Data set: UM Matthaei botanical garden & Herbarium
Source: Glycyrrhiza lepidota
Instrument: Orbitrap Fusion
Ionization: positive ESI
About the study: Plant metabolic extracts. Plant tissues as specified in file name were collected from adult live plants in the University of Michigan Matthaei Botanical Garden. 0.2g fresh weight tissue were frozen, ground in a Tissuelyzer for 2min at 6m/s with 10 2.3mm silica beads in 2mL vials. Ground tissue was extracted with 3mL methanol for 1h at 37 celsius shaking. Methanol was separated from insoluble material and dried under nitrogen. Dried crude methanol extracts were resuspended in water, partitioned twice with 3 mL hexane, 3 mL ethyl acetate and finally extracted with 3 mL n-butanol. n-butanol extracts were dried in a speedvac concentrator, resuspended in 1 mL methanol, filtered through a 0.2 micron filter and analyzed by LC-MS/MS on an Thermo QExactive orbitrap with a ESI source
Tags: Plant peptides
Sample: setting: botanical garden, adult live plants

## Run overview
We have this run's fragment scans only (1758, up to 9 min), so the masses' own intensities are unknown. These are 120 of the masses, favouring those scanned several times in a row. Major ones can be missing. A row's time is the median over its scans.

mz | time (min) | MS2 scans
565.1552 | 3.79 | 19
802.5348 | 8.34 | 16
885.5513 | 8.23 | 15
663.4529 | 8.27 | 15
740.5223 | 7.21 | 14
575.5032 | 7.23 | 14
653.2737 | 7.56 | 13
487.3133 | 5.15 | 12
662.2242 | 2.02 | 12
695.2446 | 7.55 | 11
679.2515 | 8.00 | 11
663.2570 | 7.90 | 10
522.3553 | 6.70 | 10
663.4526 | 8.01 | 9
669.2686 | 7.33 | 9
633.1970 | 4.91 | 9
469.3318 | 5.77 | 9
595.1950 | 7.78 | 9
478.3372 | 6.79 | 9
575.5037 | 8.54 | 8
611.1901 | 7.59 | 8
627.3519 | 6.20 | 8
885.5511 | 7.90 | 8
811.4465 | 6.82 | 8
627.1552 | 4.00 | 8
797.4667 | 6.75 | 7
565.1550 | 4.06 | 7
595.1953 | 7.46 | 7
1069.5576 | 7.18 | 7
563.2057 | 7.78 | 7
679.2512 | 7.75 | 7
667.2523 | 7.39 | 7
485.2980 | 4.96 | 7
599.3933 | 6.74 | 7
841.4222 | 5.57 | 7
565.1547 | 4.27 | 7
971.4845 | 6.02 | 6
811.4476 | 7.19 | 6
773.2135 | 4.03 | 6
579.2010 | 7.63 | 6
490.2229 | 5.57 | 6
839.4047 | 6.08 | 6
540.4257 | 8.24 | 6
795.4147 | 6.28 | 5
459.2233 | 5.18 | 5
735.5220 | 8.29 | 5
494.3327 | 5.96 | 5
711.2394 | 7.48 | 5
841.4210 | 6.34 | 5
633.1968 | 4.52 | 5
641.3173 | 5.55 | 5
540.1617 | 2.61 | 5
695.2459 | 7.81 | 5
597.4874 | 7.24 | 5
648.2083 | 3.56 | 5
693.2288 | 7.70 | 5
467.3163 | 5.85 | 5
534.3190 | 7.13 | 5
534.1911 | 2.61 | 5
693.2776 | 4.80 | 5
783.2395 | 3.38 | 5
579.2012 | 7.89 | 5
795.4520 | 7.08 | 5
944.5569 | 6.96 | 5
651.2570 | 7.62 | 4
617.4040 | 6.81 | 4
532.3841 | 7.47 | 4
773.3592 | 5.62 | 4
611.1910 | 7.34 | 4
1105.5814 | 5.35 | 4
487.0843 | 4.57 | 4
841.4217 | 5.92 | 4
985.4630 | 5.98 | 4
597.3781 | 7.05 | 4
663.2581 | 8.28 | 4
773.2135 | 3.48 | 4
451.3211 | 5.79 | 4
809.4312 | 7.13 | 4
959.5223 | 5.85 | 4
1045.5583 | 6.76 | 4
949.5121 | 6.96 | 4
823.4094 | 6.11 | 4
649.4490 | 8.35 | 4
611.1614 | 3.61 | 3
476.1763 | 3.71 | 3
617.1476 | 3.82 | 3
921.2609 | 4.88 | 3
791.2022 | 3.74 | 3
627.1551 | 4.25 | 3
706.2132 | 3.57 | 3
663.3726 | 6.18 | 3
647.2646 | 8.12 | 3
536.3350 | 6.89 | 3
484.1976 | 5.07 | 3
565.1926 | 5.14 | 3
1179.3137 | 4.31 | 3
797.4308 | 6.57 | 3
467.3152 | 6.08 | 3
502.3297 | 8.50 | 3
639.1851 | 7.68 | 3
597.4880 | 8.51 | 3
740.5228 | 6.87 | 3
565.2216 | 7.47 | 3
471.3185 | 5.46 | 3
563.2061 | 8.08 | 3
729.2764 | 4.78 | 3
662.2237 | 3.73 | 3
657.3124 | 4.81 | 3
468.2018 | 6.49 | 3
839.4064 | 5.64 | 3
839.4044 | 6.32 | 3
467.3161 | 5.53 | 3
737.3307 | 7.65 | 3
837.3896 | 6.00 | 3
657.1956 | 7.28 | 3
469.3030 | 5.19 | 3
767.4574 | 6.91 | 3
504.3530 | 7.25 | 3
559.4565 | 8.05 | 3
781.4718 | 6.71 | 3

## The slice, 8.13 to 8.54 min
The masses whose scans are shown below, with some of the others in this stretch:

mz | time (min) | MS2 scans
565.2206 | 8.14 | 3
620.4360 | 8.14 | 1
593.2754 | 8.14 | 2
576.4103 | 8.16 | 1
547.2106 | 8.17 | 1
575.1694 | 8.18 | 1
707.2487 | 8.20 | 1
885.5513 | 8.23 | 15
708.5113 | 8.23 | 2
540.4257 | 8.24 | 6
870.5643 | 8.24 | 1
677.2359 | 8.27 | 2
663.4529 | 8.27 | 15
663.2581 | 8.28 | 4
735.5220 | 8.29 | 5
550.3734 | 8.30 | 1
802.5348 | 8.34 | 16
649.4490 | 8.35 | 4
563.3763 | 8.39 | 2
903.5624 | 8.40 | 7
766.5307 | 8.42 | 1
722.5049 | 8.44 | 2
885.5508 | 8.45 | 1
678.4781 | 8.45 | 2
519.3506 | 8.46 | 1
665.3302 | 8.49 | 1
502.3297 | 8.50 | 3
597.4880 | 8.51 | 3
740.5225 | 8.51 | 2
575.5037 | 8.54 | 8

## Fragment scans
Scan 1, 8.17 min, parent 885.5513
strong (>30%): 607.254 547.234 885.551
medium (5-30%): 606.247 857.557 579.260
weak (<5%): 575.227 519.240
[M+H]+ of C55H72N4O6; a weak lead is Pheophytin-b, C=Cc1c(C)c2cc3nc(c4c5[nH]c(cc6nc(cc1[nH]2)C(C=O)=C6CC)c(C)c5C(=O)C4C(=O)OC)C(CCC(=O)OCC=C(C)CCCC(C)CCCC(C)CCCC(C)C)C3C or something close to it. Estimated probability 0.67. Likely class: Tetrapyrroles and derivatives.
Assigned peaks: 885.551 precursor; 857.557 C54H73N4O5+ (CO lost); 607.254 C35H35N4O6+; 606.247 C35H34N4O6+•; 579.260 C34H35N4O5+; 547.234 C33H31N4O4+

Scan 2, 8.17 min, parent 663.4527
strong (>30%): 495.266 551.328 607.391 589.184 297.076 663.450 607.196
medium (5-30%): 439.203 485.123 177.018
Likely Tris(2,4-di-tert-butylphenyl)phosphate, CC(C)(C)c1ccc(OP(=O)(Oc2ccc(C(C)(C)C)cc2C(C)(C)C)Oc2ccc(C(C)(C)C)cc2C(C)(C)C)c(C(C)(C)C)c1 (C42H63O4P, [M+H]+). Estimated probability 0.89. Likely class: Organic phosphoric acids and derivatives.
Possible structures for C42H63O4P [M+H]+ (probability): Tris(2,4-di-tert-butylphenyl)phosphate, CC(C)(C)c1ccc(OP(=O)(Oc2ccc(C(C)(C)C)cc2C(C)(C)C)Oc2ccc(C(C)(C)C)cc2C(C)(C)C)c(C(C)(C)C)c1 (0.89); not listed (0.11)
Assigned peaks: 663.450 precursor; 607.391 C38H56O4P+ (C4H8 lost); 551.328 C34H48O4P+; 495.266 C30H40O4P+; 439.203 C26H32O4P+

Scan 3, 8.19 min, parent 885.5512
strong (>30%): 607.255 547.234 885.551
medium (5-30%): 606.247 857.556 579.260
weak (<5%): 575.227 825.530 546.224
[M+H]+ of C55H72N4O6; a weak lead is Pheophytin-b, C=Cc1c(C)c2cc3nc(c4c5[nH]c(cc6nc(cc1[nH]2)C(C=O)=C6CC)c(C)c5C(=O)C4C(=O)OC)C(CCC(=O)OCC=C(C)CCCC(C)CCCC(C)CCCC(C)C)C3C or something close to it. Estimated probability 0.67. Likely class: Tetrapyrroles and derivatives.
Assigned peaks: 885.551 precursor; 857.556 C54H73N4O5+ (CO lost); 607.255 C35H35N4O6+; 606.247 C35H34N4O6+•; 579.260 C34H35N4O5+; 547.234 C33H31N4O4+

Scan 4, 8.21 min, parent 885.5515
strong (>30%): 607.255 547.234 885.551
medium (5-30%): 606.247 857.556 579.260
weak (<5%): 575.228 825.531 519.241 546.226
[M+H]+ of C55H72N4O6; a weak lead is Pheophytin-b, C=Cc1c(C)c2cc3nc(c4c5[nH]c(cc6nc(cc1[nH]2)C(C=O)=C6CC)c(C)c5C(=O)C4C(=O)OC)C(CCC(=O)OCC=C(C)CCCC(C)CCCC(C)CCCC(C)C)C3C or something close to it. Estimated probability 0.67. Likely class: Tetrapyrroles and derivatives.
Assigned peaks: 885.551 precursor; 857.556 C54H73N4O5+ (CO lost); 607.255 C35H35N4O6+; 606.247 C35H34N4O6+•; 579.260 C34H35N4O5+; 547.234 C33H31N4O4+

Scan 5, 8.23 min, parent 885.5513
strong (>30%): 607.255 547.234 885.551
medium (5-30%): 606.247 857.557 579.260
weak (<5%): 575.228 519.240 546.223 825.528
[M+H]+ of C55H72N4O6; a weak lead is Pheophytin-b, C=Cc1c(C)c2cc3nc(c4c5[nH]c(cc6nc(cc1[nH]2)C(C=O)=C6CC)c(C)c5C(=O)C4C(=O)OC)C(CCC(=O)OCC=C(C)CCCC(C)CCCC(C)CCCC(C)C)C3C or something close to it. Estimated probability 0.67. Likely class: Tetrapyrroles and derivatives.
Assigned peaks: 885.551 precursor; 857.557 C54H73N4O5+ (CO lost); 607.255 C35H35N4O6+; 606.247 C35H34N4O6+•; 579.260 C34H35N4O5+; 547.234 C33H31N4O4+

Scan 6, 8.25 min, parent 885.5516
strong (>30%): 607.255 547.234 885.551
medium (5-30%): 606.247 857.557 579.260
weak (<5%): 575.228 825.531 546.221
[M+H]+ of C55H72N4O6; a weak lead is Pheophytin-b, C=Cc1c(C)c2cc3nc(c4c5[nH]c(cc6nc(cc1[nH]2)C(C=O)=C6CC)c(C)c5C(=O)C4C(=O)OC)C(CCC(=O)OCC=C(C)CCCC(C)CCCC(C)CCCC(C)C)C3C or something close to it. Estimated probability 0.67. Likely class: Tetrapyrroles and derivatives.
Assigned peaks: 885.551 precursor; 857.557 C54H73N4O5+ (CO lost); 607.255 C35H35N4O6+; 606.247 C35H34N4O6+•; 579.260 C34H35N4O5+; 547.234 C33H31N4O4+

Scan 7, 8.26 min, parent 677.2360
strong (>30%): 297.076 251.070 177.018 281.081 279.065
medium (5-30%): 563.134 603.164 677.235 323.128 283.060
Ranked ion formulas (unconfirmed): C33H42O13P+ 0.08.

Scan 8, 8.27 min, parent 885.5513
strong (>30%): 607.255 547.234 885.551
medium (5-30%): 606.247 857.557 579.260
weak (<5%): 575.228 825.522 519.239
[M+H]+ of C55H72N4O6; a weak lead is Pheophytin-b, C=Cc1c(C)c2cc3nc(c4c5[nH]c(cc6nc(cc1[nH]2)C(C=O)=C6CC)c(C)c5C(=O)C4C(=O)OC)C(CCC(=O)OCC=C(C)CCCC(C)CCCC(C)CCCC(C)C)C3C or something close to it. Estimated probability 0.67. Likely class: Tetrapyrroles and derivatives.
Assigned peaks: 885.551 precursor; 857.557 C54H73N4O5+ (CO lost); 607.255 C35H35N4O6+; 606.247 C35H34N4O6+•; 579.260 C34H35N4O5+; 547.234 C33H31N4O4+

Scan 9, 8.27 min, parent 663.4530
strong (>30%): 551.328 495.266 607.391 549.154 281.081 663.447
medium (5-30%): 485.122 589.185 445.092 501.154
[M+H]+ of C42H63O4P; a weak lead is Tris(2,4-di-tert-butylphenyl)phosphate, CC(C)(C)c1ccc(OP(=O)(Oc2ccc(C(C)(C)C)cc2C(C)(C)C)Oc2ccc(C(C)(C)C)cc2C(C)(C)C)c(C(C)(C)C)c1 or something close to it. Estimated probability 0.62. Likely class: Organic phosphoric acids and derivatives.
Possible structures for C42H63O4P [M+H]+ (probability): Tris(2,4-di-tert-butylphenyl)phosphate, CC(C)(C)c1ccc(OP(=O)(Oc2ccc(C(C)(C)C)cc2C(C)(C)C)Oc2ccc(C(C)(C)C)cc2C(C)(C)C)c(C(C)(C)C)c1 (0.43); tris(2,5-ditert-butylphenyl) phosphate, CC(C)(C)c1ccc(C(C)(C)C)c(OP(=O)(Oc2cc(C(C)(C)C)ccc2C(C)(C)C)Oc2cc(C(C)(C)C)ccc2C(C)(C)C)c1 (0.03); not listed (0.54)
Assigned peaks: 663.447 precursor; 607.391 C38H56O4P+ (C4H8 lost); 551.328 C34H48O4P+; 495.266 C30H40O4P+

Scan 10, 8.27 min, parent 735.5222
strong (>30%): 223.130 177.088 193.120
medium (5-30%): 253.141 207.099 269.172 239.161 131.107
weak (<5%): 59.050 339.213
Ion formula probably C37H76NaO12+. Another ion of the same compound would help confirm this. Estimated probability 0.50.
Assigned peaks: 269.172 C13H26NaO4+; 239.161 C12H24NaO3+; 131.107 C7H15O2+; 59.050 C3H7O+

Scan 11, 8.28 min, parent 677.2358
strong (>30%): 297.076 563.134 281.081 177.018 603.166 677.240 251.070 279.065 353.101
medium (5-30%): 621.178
Ranked ion formulas (unconfirmed): C40H37O10+ 0.54; C28H41N2O17+ 0.23; C38H38NaO10+ 0.09. Top candidate: [M+H]+ of C40H36O10. If C40H37O10+: assigned product ions: 621.178 C36H29O10+, 603.166 C36H27O9+, 563.134 C33H23O9+, 353.101 C20H17O6+, 297.076 C17H13O5+, 281.081 C17H13O4+, 279.065 C17H11O4+, 251.070 C16H11O3+, 177.018 C9H5O4+.

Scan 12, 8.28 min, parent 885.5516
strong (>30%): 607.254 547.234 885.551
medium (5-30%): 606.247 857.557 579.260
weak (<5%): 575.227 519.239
[M+H]+ of C55H72N4O6; a weak lead is Pheophytin-b, C=Cc1c(C)c2cc3nc(c4c5[nH]c(cc6nc(cc1[nH]2)C(C=O)=C6CC)c(C)c5C(=O)C4C(=O)OC)C(CCC(=O)OCC=C(C)CCCC(C)CCCC(C)CCCC(C)C)C3C or something close to it. Estimated probability 0.67. Likely class: Tetrapyrroles and derivatives.
Assigned peaks: 885.551 precursor; 857.557 C54H73N4O5+ (CO lost); 607.254 C35H35N4O6+; 606.247 C35H34N4O6+•; 579.260 C34H35N4O5+; 547.234 C33H31N4O4+

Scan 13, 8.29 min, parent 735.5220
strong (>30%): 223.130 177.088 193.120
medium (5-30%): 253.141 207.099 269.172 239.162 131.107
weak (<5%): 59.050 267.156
Ion formula probably C37H76NaO12+. Another ion of the same compound would help confirm this. Estimated probability 0.60.
Assigned peaks: 269.172 C13H26NaO4+; 239.162 C12H24NaO3+; 131.107 C7H15O2+; 59.050 C3H7O+

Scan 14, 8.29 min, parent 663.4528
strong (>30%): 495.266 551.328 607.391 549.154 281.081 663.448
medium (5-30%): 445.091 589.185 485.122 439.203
[M+H]+ of C42H63O4P; a weak lead is Tris(2,4-di-tert-butylphenyl)phosphate, CC(C)(C)c1ccc(OP(=O)(Oc2ccc(C(C)(C)C)cc2C(C)(C)C)Oc2ccc(C(C)(C)C)cc2C(C)(C)C)c(C(C)(C)C)c1 or something close to it. Estimated probability 0.62. Likely class: Organic phosphoric acids and derivatives.
Possible structures for C42H63O4P [M+H]+ (probability): Tris(2,4-di-tert-butylphenyl)phosphate, CC(C)(C)c1ccc(OP(=O)(Oc2ccc(C(C)(C)C)cc2C(C)(C)C)Oc2ccc(C(C)(C)C)cc2C(C)(C)C)c(C(C)(C)C)c1 (0.43); not listed (0.57)
Assigned peaks: 663.448 precursor; 607.391 C38H56O4P+ (C4H8 lost); 551.328 C34H48O4P+; 495.266 C30H40O4P+; 439.203 C26H32O4P+

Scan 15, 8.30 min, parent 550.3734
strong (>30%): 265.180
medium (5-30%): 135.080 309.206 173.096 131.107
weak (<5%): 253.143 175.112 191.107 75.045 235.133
[M+NH4]+ of C31H48O7; best candidate, uncertain: CCCCOCCOCC(O)COc1ccc(C(C)(C)c2ccc(OCC(O)COCCCC)cc2)cc1. Estimated probability 0.65. Likely class: Benzene and substituted derivatives.
Possible structures for C31H48O7 [M+NH4]+ (probability): CCCCOCCOCC(O)COc1ccc(C(C)(C)c2ccc(OCC(O)COCCCC)cc2)cc1 (0.65); CC(C)COCCOCC(O)COc1ccc(C(C)(C)c2ccc(OCC(O)COCC(C)C)cc2)cc1 (in silico) (0.03); not listed (0.32)
Assigned peaks: 309.206 C18H29O4+; 265.180 C16H25O3+; 173.096 C12H13O+; 135.080 C9H11O+; 131.107 C7H15O2+

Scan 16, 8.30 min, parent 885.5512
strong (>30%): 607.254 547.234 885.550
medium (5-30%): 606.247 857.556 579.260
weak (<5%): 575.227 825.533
[M+H]+ of C55H72N4O6; a weak lead is Pheophytin-b, C=Cc1c(C)c2cc3nc(c4c5[nH]c(cc6nc(cc1[nH]2)C(C=O)=C6CC)c(C)c5C(=O)C4C(=O)OC)C(CCC(=O)OCC=C(C)CCCC(C)CCCC(C)CCCC(C)C)C3C or something close to it. Estimated probability 0.67. Likely class: Tetrapyrroles and derivatives.
Assigned peaks: 885.550 precursor; 857.556 C54H73N4O5+ (CO lost); 607.254 C35H35N4O6+; 606.247 C35H34N4O6+•; 579.260 C34H35N4O5+; 547.234 C33H31N4O4+

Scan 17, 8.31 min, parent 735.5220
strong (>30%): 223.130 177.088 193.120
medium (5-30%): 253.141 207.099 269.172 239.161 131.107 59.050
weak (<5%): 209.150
Ion formula probably C37H76NaO12+. Another ion of the same compound would help confirm this. Estimated probability 0.58.
Assigned peaks: 269.172 C13H26NaO4+; 239.161 C12H24NaO3+; 131.107 C7H15O2+; 59.050 C3H7O+

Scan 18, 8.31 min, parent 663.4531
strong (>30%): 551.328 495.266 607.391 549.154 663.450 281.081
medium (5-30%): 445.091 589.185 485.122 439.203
Likely Tris(2,4-di-tert-butylphenyl)phosphate, CC(C)(C)c1ccc(OP(=O)(Oc2ccc(C(C)(C)C)cc2C(C)(C)C)Oc2ccc(C(C)(C)C)cc2C(C)(C)C)c(C(C)(C)C)c1 (C42H63O4P, [M+H]+). Estimated probability 0.88. Likely class: Organic phosphoric acids and derivatives.
Possible structures for C42H63O4P [M+H]+ (probability): Tris(2,4-di-tert-butylphenyl)phosphate, CC(C)(C)c1ccc(OP(=O)(Oc2ccc(C(C)(C)C)cc2C(C)(C)C)Oc2ccc(C(C)(C)C)cc2C(C)(C)C)c(C(C)(C)C)c1 (0.88); not listed (0.12)
Assigned peaks: 663.450 precursor; 607.391 C38H56O4P+ (C4H8 lost); 551.328 C34H48O4P+; 495.266 C30H40O4P+; 439.203 C26H32O4P+

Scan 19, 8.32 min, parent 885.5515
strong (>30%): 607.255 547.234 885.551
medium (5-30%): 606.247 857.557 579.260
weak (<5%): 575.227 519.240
[M+H]+ of C55H72N4O6; a weak lead is Pheophytin-b, C=Cc1c(C)c2cc3nc(c4c5[nH]c(cc6nc(cc1[nH]2)C(C=O)=C6CC)c(C)c5C(=O)C4C(=O)OC)C(CCC(=O)OCC=C(C)CCCC(C)CCCC(C)CCCC(C)C)C3C or something close to it. Estimated probability 0.67. Likely class: Tetrapyrroles and derivatives.
Assigned peaks: 885.551 precursor; 857.557 C54H73N4O5+ (CO lost); 607.255 C35H35N4O6+; 606.247 C35H34N4O6+•; 579.260 C34H35N4O5+; 547.234 C33H31N4O4+

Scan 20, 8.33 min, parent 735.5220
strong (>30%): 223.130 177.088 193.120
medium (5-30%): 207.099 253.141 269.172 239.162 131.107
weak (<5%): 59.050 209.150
Ranked ion formulas (unconfirmed): C37H76NaO12+ 0.16.

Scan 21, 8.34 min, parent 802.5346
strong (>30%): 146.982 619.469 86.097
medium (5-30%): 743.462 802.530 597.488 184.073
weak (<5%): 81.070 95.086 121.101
Lipid PC 36:5 (C44H78NO8P, [M+Na]+); chains and positions are not fixed. Estimated probability 0.94.
Assigned peaks: 802.530 precursor; 743.462 C41H69NaO8P+ (C3H9N lost); 146.982 C2H5NaO4P+; 95.086 C7H11+; 86.097 C5H12N+; 81.070 C6H9+

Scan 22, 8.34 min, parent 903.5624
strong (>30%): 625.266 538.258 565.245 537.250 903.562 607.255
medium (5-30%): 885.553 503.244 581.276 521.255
[M+H]+ of C55H74N4O7; a weak lead is C=Cc1c(C)c2cc3nc(c4c5nc(cc6[nH]c(cc1[nH]2)c(C)c6CC)C(C)=C5C(=O)OC4(O)C(=O)OC)C(CCC(=O)OCC=C(C)CCCC(C)CCCC(C)CCCC(C)C)C3C or something close to it. Estimated probability 0.63. Likely class: Tetrapyrroles and derivatives.
Assigned peaks: 903.562 precursor; 885.553 C55H73N4O6+ (H2O lost); 625.266 C35H37N4O7+; 607.255 C35H35N4O6+; 581.276 C34H37N4O5+; 565.245 C33H33N4O5+; 537.250 C32H33N4O4+

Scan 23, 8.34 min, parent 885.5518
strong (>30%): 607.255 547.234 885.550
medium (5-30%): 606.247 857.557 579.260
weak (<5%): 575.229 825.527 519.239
[M+H]+ of C55H72N4O6; a weak lead is Pheophytin-b, C=Cc1c(C)c2cc3nc(c4c5[nH]c(cc6nc(cc1[nH]2)C(C=O)=C6CC)c(C)c5C(=O)C4C(=O)OC)C(CCC(=O)OCC=C(C)CCCC(C)CCCC(C)CCCC(C)C)C3C or something close to it. Estimated probability 0.67. Likely class: Tetrapyrroles and derivatives.
Assigned peaks: 885.550 precursor; 857.557 C54H73N4O5+ (CO lost); 607.255 C35H35N4O6+; 606.247 C35H34N4O6+•; 579.260 C34H35N4O5+; 547.234 C33H31N4O4+

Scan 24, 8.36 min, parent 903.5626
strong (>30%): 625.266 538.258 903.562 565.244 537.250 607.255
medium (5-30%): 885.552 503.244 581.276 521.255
[M+H]+ of C55H74N4O7; a weak lead is C=Cc1c(C)c2cc3nc(c4c5nc(cc6[nH]c(cc1[nH]2)c(C)c6CC)C(C)=C5C(=O)OC4(O)C(=O)OC)C(CCC(=O)OCC=C(C)CCCC(C)CCCC(C)CCCC(C)C)C3C or something close to it. Estimated probability 0.63. Likely class: Tetrapyrroles and derivatives.
Assigned peaks: 903.562 precursor; 885.552 C55H73N4O6+ (H2O lost); 625.266 C35H37N4O7+; 607.255 C35H35N4O6+; 581.276 C34H37N4O5+; 565.244 C33H33N4O5+; 537.250 C32H33N4O4+

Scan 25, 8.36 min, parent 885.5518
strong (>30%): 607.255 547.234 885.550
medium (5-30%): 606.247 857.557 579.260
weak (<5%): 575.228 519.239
[M+H]+ of C55H72N4O6; a weak lead is Pheophytin-b, C=Cc1c(C)c2cc3nc(c4c5[nH]c(cc6nc(cc1[nH]2)C(C=O)=C6CC)c(C)c5C(=O)C4C(=O)OC)C(CCC(=O)OCC=C(C)CCCC(C)CCCC(C)CCCC(C)C)C3C or something close to it. Estimated probability 0.67. Likely class: Tetrapyrroles and derivatives.
Assigned peaks: 885.550 precursor; 857.557 C54H73N4O5+ (CO lost); 607.255 C35H35N4O6+; 606.247 C35H34N4O6+•; 579.260 C34H35N4O5+; 547.234 C33H31N4O4+

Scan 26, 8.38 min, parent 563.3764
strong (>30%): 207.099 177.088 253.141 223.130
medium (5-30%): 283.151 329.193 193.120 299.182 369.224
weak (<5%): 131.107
Ranked ion formulas (unconfirmed): C27H56NaO10+ 0.39.

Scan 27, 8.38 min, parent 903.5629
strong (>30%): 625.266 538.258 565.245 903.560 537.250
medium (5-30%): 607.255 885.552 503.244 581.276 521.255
[M+H]+ of C55H74N4O7; a weak lead is C=Cc1c(C)c2cc3nc(c4c5nc(cc6[nH]c(cc1[nH]2)c(C)c6CC)C(C)=C5C(=O)OC4(O)C(=O)OC)C(CCC(=O)OCC=C(C)CCCC(C)CCCC(C)CCCC(C)C)C3C or something close to it. Estimated probability 0.63. Likely class: Tetrapyrroles and derivatives.
Assigned peaks: 903.560 precursor; 885.552 C55H73N4O6+ (H2O lost); 625.266 C35H37N4O7+; 607.255 C35H35N4O6+; 581.276 C34H37N4O5+; 565.245 C33H33N4O5+; 537.250 C32H33N4O4+

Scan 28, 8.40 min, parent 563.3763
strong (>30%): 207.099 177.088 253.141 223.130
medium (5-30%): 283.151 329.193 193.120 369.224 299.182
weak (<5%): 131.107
Ranked ion formulas (unconfirmed): C27H56NaO10+ 0.34.

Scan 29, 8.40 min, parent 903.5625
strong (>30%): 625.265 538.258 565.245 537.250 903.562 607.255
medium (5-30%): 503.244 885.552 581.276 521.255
[M+H]+ of C55H74N4O7; a weak lead is C=Cc1c(C)c2cc3nc(c4c5nc(cc6[nH]c(cc1[nH]2)c(C)c6CC)C(C)=C5C(=O)OC4(O)C(=O)OC)C(CCC(=O)OCC=C(C)CCCC(C)CCCC(C)CCCC(C)C)C3C or something close to it. Estimated probability 0.63. Likely class: Tetrapyrroles and derivatives.
Assigned peaks: 903.562 precursor; 885.552 C55H73N4O6+ (H2O lost); 625.265 C35H37N4O7+; 607.255 C35H35N4O6+; 581.276 C34H37N4O5+; 565.245 C33H33N4O5+; 537.250 C32H33N4O4+

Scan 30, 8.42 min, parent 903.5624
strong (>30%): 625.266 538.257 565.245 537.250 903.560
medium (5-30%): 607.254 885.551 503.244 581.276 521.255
[M+H]+ of C55H74N4O7; a weak lead is C=Cc1c(C)c2cc3nc(c4c5nc(cc6[nH]c(cc1[nH]2)c(C)c6CC)C(C)=C5C(=O)OC4(O)C(=O)OC)C(CCC(=O)OCC=C(C)CCCC(C)CCCC(C)CCCC(C)C)C3C or something close to it. Estimated probability 0.63. Likely class: Tetrapyrroles and derivatives.
Assigned peaks: 903.560 precursor; 885.551 C55H73N4O6+ (H2O lost); 625.266 C35H37N4O7+; 607.254 C35H35N4O6+; 581.276 C34H37N4O5+; 565.245 C33H33N4O5+; 537.250 C32H33N4O4+

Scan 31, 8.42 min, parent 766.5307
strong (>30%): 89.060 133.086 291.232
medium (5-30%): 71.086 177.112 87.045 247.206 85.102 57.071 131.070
[M+NH4]+ of C39H72O13; a weak lead is CCCCCCCCCc1ccc(OCCOCCOCCOCCOCCOCCOCCOCCOCCOCCOCCOCCO)cc1 or something close to it. Estimated probability 0.52.
Possible structures for C39H72O13 [M+NH4]+ (probability): CCCCCCCCCc1ccc(OCCOCCOCCOCCOCCOCCOCCOCCOCCOCCOCCOCCO)cc1 (0.33); CCCCCCC(C)(C)c1ccc(OCCOCCOCCOCCOCCOCCOCCOCCOCCOCCOCCOCCO)cc1 (0.04); not listed (0.63)
Assigned peaks: 291.232 C19H31O2+; 247.206 C17H27O+; 177.112 C8H17O4+; 133.086 C6H13O3+; 131.070 C6H11O3+; 89.060 C4H9O2+; 87.045 C4H7O2+; 85.102 C6H13+; 71.086 C5H11+; 57.071 C4H9+

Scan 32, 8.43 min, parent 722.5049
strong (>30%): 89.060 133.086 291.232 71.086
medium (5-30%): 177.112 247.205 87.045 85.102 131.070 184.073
[M+NH4]+ of C37H68O12; a weak lead is CCCCCCCCCc1ccc(OCCOCCOCCOCCOCCOCCOCCOCCOCCOCCOCCO)cc1 or something close to it. Estimated probability 0.52. Likely class: Phenol ethers.
Possible structures for C37H68O12 [M+NH4]+ (probability): CCCCCCCCCc1ccc(OCCOCCOCCOCCOCCOCCOCCOCCOCCOCCOCCO)cc1 (0.37); CCCCCCC(C)(C)c1ccc(OCCOCCOCCOCCOCCOCCOCCOCCOCCOCCOCCO)cc1 (0.11); CCC(C)CCC(CC)c1ccc(OCCOCCOCCOCCOCCOCCOCCOCCOCCOCCOCCO)cc1 (0.06); not listed (0.46)
Assigned peaks: 291.232 C19H31O2+; 247.205 C17H27O+; 177.112 C8H17O4+; 133.086 C6H13O3+; 131.070 C6H11O3+; 89.060 C4H9O2+; 87.045 C4H7O2+; 85.102 C6H13+; 71.086 C5H11+

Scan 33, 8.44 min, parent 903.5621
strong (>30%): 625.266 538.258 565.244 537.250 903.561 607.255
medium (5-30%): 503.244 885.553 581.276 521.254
[M+H]+ of C55H74N4O7; a weak lead is C=Cc1c(C)c2cc3nc(c4c5nc(cc6[nH]c(cc1[nH]2)c(C)c6CC)C(C)=C5C(=O)OC4(O)C(=O)OC)C(CCC(=O)OCC=C(C)CCCC(C)CCCC(C)CCCC(C)C)C3C or something close to it. Estimated probability 0.63. Likely class: Tetrapyrroles and derivatives.
Assigned peaks: 903.561 precursor; 885.553 C55H73N4O6+ (H2O lost); 625.266 C35H37N4O7+; 607.255 C35H35N4O6+; 581.276 C34H37N4O5+; 565.244 C33H33N4O5+; 537.250 C32H33N4O4+

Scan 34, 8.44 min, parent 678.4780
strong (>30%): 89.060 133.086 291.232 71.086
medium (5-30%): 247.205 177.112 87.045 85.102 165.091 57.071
[M+NH4]+ of C35H64O11; a weak lead is CCCCCCCCCc1ccc(OCCOCCOCCOCCOCCOCCOCCOCCOCCOCCO)cc1 or something close to it. Estimated probability 0.52.
Possible structures for C35H64O11 [M+NH4]+ (probability): CCCCCCCCCc1ccc(OCCOCCOCCOCCOCCOCCOCCOCCOCCOCCO)cc1 (0.18); CCCCCCC(C)(C)c1ccc(OCCOCCOCCOCCOCCOCCOCCOCCOCCOCCO)cc1 (0.14); CC(C)CC(C)CC(C)c1ccc(OCCOCCOCCOCCOCCOCCOCCOCCOCCOCCO)cc1 (0.06); not listed (0.62)
Assigned peaks: 291.232 C19H31O2+; 247.205 C17H27O+; 177.112 C8H17O4+; 165.091 C10H13O2+; 133.086 C6H13O3+; 89.060 C4H9O2+; 87.045 C4H7O2+; 85.102 C6H13+; 71.086 C5H11+; 57.071 C4H9+

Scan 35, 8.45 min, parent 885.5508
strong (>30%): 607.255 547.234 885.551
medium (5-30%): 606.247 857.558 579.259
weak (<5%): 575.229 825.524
[M+H]+ of C55H72N4O6; a weak lead is Pheophytin-b, C=Cc1c(C)c2cc3nc(c4c5[nH]c(cc6nc(cc1[nH]2)C(C=O)=C6CC)c(C)c5C(=O)C4C(=O)OC)C(CCC(=O)OCC=C(C)CCCC(C)CCCC(C)CCCC(C)C)C3C or something close to it. Estimated probability 0.67. Likely class: Tetrapyrroles and derivatives.
Assigned peaks: 885.551 precursor; 857.558 C54H73N4O5+ (CO lost); 607.255 C35H35N4O6+; 606.247 C35H34N4O6+•; 579.259 C34H35N4O5+; 547.234 C33H31N4O4+

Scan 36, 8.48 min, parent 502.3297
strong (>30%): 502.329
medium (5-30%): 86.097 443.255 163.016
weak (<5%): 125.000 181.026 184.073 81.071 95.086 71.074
Ion C26H49NO6P+, likely [M+H]+ of C26H48NO6P; structure open. Estimated probability 0.72. Likely class: Glycerophospholipids.
Assigned peaks: 502.329 precursor; 443.255 C23H40O6P+ (C3H9N lost); 184.073 C5H15NO4P+; 181.026 C5H10O5P+; 163.016 C5H8O4P+; 125.000 C2H6O4P+; 95.086 C7H11+; 86.097 C5H12N+; 81.071 C6H9+

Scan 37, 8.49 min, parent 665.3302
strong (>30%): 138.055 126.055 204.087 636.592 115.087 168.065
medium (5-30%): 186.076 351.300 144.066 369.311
By mass alone: 144.066 C6H10NO3+, 115.087 C5H11N2O+.

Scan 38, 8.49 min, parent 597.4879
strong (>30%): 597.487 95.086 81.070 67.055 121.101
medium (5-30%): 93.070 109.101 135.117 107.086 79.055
Ion formula probably C39H65O4+.
Assigned peaks: 597.487 precursor; 135.117 C10H15+; 121.101 C9H13+; 109.101 C8H13+; 107.086 C8H11+; 95.086 C7H11+; 93.070 C7H9+; 81.070 C6H9+; 79.055 C6H7+; 67.055 C5H7+

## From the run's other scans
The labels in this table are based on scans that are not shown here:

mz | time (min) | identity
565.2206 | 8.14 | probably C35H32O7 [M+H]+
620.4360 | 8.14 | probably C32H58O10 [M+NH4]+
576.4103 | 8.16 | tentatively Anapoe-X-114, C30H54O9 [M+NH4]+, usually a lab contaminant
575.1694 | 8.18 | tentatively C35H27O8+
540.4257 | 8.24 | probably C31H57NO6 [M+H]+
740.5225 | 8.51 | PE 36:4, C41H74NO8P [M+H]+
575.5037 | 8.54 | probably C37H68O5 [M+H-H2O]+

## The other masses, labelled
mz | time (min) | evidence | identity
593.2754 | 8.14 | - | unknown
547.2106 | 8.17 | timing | probably [M+H-H2O]+ of the molecule that gives 565.2206 (C35H32O7)
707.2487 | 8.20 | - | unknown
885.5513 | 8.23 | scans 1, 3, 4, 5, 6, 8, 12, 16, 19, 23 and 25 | tentatively Pheophytin-b or an isomer, C55H72N4O6 [M+H]+
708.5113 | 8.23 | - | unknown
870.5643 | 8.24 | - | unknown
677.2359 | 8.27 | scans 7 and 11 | unknown
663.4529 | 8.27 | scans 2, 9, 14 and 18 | likely Tris(2,4-di-tert-butylphenyl)phosphate, C42H63O4P [M+H]+, usually a lab contaminant
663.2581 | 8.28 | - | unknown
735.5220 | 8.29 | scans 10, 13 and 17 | tentatively C37H76NaO12+
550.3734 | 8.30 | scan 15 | tentatively CCCCOCCOCC(O)COc1ccc(C(C)(C)c2ccc(OCC(O)COCCCC)cc2)cc1, C31H48O7 [M+NH4]+, usually a lab contaminant
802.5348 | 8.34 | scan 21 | PC 36:5, C44H78NO8P [M+Na]+
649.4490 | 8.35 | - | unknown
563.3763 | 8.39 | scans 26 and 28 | unknown
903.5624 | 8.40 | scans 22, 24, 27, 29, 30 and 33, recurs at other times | tentatively C=Cc1c(C)c2cc3nc(c4c5nc(cc6[nH]c(cc1[nH]2)c(C)c6CC)C(C)=C5C(=O)OC4(O)C(=O)OC)C(CCC(=O)OCC=C(C)CCCC(C)CCCC(C)CCCC(C)C)C3C or an isomer, C55H74N4O7 [M+H]+ (perhaps background, or a peak's tail)
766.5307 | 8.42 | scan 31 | tentatively CCCCCCCCCc1ccc(OCCOCCOCCOCCOCCOCCOCCOCCOCCOCCOCCOCCO)cc1 or an isomer, C39H72O13 [M+NH4]+, usually a lab contaminant
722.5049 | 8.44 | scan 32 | tentatively CCCCCCCCCc1ccc(OCCOCCOCCOCCOCCOCCOCCOCCOCCOCCOCCO)cc1 or an isomer, C37H68O12 [M+NH4]+, usually a lab contaminant
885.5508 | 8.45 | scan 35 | tentatively Pheophytin-b or an isomer, C55H72N4O6 [M+H]+
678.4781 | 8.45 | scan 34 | tentatively CCCCCCCCCc1ccc(OCCOCCOCCOCCOCCOCCOCCOCCOCCOCCO)cc1 or an isomer, C35H64O11 [M+NH4]+, usually a lab contaminant
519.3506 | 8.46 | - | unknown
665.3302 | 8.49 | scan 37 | unknown
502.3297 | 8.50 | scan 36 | probably C26H48NO6P [M+H]+
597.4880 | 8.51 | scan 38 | tentatively C39H65O4+

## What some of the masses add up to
- At 8.14 min, 2 masses probably come from one molecule, C35H32O7: 565.2206 [M+H]+ and 547.2106 [M+H-H2O]+.